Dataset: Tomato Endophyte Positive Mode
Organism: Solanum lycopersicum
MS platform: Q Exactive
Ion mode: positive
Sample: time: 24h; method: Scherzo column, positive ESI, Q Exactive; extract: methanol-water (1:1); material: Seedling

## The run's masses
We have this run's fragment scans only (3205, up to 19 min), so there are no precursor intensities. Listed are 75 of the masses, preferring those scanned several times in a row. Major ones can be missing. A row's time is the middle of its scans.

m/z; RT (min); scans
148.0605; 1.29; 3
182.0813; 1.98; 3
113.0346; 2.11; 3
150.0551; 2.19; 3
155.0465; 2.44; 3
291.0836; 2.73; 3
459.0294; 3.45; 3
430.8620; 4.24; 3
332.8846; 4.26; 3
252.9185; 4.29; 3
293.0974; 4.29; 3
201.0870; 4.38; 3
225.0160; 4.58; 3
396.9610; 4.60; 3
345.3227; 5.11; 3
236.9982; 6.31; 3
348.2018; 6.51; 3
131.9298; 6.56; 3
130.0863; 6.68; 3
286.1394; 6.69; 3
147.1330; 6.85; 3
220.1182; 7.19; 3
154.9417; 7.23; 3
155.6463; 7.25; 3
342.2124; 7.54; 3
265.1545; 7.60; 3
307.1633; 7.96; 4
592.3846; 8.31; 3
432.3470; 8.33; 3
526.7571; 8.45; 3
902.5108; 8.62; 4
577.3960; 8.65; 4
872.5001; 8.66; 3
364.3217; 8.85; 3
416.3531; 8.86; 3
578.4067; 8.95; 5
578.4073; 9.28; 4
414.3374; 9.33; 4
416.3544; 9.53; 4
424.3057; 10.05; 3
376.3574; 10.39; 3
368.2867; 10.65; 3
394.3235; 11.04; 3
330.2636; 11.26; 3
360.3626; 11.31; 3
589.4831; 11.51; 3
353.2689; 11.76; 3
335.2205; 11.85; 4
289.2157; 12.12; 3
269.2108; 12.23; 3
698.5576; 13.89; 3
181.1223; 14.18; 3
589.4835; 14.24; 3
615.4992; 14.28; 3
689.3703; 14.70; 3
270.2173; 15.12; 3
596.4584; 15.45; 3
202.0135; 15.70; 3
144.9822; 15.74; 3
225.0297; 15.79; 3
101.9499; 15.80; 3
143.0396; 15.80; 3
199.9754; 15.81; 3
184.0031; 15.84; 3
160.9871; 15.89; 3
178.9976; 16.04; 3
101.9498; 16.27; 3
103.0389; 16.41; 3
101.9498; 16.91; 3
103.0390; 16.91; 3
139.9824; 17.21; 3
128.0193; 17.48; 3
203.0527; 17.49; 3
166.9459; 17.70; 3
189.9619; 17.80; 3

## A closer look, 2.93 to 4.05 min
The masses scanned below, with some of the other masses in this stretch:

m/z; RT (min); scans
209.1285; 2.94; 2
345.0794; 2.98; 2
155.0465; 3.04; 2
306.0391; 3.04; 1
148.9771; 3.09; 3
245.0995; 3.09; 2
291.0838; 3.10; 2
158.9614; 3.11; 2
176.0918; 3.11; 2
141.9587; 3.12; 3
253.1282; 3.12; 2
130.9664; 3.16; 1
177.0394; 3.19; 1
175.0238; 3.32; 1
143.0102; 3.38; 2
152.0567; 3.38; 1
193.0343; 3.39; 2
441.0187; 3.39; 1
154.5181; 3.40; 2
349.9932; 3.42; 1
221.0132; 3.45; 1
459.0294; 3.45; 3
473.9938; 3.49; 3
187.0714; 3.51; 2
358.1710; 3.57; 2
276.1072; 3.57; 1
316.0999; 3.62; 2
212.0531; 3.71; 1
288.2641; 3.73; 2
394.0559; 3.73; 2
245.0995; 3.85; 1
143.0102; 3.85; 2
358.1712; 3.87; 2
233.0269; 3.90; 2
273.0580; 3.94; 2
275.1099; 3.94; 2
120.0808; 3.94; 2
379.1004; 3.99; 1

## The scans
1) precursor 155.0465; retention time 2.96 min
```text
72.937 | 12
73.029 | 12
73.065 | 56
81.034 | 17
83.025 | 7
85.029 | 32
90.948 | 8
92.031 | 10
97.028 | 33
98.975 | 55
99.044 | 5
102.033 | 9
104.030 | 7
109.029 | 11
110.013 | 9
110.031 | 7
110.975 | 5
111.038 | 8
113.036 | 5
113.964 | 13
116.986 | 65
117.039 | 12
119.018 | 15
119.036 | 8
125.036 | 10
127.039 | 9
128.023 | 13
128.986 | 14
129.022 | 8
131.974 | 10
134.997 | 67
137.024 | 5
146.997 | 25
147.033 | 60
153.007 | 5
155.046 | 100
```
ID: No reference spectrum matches. No formula scored well. Neutral losses: CH2O to 125.036. Fragments with one fitting formula: 127.039 C6H7O3+, 109.029 C6H5O2+, 102.033 C7H4N+, 97.028 C5H5O2+, 85.029 C4H5O2+, 81.034 C5H5O+, 73.065 C4H9O+, 73.029 C3H5O2+.

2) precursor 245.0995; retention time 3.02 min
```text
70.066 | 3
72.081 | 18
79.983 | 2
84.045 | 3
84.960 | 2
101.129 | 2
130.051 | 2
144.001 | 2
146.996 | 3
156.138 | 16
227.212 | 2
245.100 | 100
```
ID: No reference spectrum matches. No formula scored well. Fragments with one fitting formula: 84.045 C4H6NO+, 72.081 C4H10N+, 70.066 C4H8N+. Possible markers: 84.045 (glutamate or glutamine fragment), 70.066 (proline immonium).

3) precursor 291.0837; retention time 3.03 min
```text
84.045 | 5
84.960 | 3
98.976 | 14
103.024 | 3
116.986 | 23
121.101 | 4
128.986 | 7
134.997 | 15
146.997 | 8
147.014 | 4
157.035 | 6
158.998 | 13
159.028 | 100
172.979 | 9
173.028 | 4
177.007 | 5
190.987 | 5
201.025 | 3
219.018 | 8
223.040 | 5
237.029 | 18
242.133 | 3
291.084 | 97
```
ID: Likely formula C10H20O7 ([M+K]+, ion C10H20KO7+). This ion alone may not settle the call.
Peak formulas, by exact mass: 291.084 precursor; 159.028 C6H7O5+

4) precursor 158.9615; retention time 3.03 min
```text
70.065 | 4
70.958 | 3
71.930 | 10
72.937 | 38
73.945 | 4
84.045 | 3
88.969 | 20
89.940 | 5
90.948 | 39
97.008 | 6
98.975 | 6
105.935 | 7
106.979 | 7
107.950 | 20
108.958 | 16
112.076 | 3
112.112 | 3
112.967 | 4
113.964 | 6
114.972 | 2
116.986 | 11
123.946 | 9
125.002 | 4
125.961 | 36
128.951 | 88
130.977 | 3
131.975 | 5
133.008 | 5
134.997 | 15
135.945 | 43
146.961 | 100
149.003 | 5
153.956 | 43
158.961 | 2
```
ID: Likely salt cluster ion.

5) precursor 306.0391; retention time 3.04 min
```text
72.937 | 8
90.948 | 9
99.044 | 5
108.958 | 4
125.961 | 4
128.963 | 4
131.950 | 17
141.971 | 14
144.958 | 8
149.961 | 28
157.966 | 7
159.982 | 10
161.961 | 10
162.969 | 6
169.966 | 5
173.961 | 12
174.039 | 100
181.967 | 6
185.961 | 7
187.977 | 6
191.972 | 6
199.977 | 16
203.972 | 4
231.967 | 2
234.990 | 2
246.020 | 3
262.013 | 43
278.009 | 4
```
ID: Likely inorganic or metal-containing ion.

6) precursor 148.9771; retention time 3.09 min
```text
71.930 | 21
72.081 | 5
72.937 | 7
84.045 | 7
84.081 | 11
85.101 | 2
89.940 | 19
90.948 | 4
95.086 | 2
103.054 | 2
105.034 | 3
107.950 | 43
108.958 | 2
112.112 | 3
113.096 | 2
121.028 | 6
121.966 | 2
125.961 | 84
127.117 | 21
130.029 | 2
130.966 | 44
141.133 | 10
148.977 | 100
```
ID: Probably not a sample metabolite as such: iron adduct ion, FeC2H7NO3+.

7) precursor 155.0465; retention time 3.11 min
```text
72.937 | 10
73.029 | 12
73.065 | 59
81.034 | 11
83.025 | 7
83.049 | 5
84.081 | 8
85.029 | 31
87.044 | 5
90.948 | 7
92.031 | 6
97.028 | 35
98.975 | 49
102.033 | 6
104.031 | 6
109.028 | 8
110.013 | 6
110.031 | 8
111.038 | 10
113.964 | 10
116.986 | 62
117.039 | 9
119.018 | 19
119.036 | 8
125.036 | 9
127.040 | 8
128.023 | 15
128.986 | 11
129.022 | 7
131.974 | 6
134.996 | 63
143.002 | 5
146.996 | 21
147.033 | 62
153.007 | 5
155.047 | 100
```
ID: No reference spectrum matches. No formula scored well. Neutral losses: CH2O to 125.036. Fragments with one fitting formula: 127.040 C6H7O3+, 109.028 C6H5O2+, 102.033 C7H4N+, 97.028 C5H5O2+, 87.044 C4H7O2+, 85.029 C4H5O2+, 83.049 C5H7O+, 81.034 C5H5O+, 73.065 C4H9O+, 73.029 C3H5O2+.

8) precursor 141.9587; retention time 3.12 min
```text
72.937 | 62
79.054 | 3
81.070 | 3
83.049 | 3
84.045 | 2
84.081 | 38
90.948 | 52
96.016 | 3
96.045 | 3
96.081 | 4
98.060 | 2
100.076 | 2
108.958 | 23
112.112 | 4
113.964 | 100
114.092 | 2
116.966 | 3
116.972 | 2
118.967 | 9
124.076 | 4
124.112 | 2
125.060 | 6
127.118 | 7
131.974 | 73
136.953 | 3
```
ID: Likely inorganic or metal-containing ion.

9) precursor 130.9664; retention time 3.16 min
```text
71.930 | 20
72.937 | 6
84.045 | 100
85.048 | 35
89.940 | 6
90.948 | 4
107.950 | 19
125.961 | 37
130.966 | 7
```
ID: Probably not a sample metabolite as such: iron adduct ion, FeC2H5NO2+.

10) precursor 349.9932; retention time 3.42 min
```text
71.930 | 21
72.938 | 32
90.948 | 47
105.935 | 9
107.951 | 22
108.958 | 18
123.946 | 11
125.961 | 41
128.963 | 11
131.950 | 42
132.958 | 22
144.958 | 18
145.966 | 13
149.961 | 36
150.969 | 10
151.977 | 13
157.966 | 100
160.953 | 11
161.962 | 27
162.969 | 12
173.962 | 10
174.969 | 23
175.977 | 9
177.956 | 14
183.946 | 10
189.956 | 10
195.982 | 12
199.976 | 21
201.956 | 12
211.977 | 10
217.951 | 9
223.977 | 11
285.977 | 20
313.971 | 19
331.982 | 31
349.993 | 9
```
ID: Likely inorganic or metal-containing ion.

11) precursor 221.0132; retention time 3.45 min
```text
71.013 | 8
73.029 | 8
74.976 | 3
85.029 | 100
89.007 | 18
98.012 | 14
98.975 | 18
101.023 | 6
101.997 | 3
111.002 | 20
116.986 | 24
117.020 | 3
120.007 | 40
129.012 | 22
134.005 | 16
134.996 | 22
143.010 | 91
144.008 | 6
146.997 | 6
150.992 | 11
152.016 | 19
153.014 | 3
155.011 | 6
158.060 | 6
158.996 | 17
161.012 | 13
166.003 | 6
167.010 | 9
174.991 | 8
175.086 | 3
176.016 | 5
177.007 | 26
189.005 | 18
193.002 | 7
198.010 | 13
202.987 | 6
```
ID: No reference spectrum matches. No formula scored well. Fragments with one fitting formula: 101.023 C4H5O3+, 85.029 C4H5O2+, 73.029 C3H5O2+, 71.013 C3H3O2+.

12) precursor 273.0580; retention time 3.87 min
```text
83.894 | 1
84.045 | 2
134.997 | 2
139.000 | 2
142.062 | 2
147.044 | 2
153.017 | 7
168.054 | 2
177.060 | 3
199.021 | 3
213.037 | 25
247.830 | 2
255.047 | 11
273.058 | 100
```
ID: Likely formula C9H14O8 ([M+Na]+, ion C9H14NaO8+).
Peak formulas, by exact mass: 273.058 precursor; 255.047 C9H12NaO7+; 213.037 C7H10NaO6+; 199.021 C6H8NaO6+; 153.017 C7H5O4+; 147.044 C9H7O2+; 139.000 C4H4NaO4+
Chance of each structure for C9H14O8 [M+Na]+: 11% O=C1OC(C(O)CO)C(OCC(O)CO)=C1O; 89% something else

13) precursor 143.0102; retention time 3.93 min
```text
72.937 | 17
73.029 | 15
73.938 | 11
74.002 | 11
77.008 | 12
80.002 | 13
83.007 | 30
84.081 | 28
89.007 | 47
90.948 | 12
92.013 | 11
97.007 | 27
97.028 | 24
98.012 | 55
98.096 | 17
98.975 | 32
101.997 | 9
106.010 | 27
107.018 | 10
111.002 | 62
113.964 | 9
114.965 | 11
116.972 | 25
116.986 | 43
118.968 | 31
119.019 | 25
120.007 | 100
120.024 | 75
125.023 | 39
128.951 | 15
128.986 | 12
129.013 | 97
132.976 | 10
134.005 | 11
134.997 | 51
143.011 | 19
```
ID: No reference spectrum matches. No formula scored well.

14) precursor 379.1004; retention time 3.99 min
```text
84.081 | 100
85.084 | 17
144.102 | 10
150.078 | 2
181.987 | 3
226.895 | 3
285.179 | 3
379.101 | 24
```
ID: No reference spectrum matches. No formula scored well. Fragments with one fitting formula: 144.102 C7H14NO2+, 84.081 C5H10N+. Possible markers: 84.081 (lysine or pipecolate immonium).

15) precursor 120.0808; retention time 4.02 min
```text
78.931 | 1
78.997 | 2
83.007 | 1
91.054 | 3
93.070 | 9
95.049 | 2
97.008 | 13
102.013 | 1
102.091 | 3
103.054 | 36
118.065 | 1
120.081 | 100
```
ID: The ion is C8H10N+.
Peak formulas, by exact mass: 120.081 precursor; 103.054 C8H7+; 93.070 C7H9+; 91.054 C7H7+

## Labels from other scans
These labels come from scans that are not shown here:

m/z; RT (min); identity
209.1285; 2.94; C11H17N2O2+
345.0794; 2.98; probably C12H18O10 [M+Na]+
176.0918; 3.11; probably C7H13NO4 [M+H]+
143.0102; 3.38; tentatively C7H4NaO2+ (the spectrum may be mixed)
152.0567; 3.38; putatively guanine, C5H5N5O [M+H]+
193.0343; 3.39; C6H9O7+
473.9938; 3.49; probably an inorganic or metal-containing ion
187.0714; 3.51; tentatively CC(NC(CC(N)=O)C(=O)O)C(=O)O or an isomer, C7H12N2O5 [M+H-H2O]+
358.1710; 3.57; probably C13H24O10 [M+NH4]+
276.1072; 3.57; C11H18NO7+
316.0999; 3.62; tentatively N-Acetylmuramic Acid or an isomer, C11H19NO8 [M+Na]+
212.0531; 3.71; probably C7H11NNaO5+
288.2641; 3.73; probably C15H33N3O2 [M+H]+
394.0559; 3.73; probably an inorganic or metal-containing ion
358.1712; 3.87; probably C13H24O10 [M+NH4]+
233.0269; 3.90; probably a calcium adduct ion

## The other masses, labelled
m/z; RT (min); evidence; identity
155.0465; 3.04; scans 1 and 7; unlabelled
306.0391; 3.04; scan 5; probably an inorganic or metal-containing ion
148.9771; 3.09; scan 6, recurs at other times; probably an iron adduct ion (perhaps background, or a peak's tail)
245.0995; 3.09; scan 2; unlabelled
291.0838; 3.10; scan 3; probably C10H20O7 [M+K]+
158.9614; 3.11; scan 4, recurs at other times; probably a salt cluster ion (perhaps background, or a peak's tail)
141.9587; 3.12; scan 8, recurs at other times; probably an inorganic or metal-containing ion (perhaps background, or a peak's tail)
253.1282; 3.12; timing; probably [M+H]+ of the molecule that gives 291.0838 (C10H20O7)
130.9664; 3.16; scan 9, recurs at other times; probably an iron adduct ion (perhaps background, or a peak's tail)
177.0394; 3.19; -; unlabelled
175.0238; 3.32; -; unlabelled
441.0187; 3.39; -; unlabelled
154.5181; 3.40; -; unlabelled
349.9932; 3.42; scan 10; probably an inorganic or metal-containing ion
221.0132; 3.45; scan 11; unlabelled
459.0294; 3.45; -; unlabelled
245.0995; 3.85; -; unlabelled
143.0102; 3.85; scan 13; unlabelled
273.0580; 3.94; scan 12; probably C9H14O8 [M+Na]+
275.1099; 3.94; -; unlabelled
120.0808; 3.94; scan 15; C8H10N+
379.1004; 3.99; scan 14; unlabelled

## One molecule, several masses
- At 3.10 min, 2 masses probably come from one molecule, C10H20O7: 291.0838 [M+K]+ and 253.1282 [M+H]+.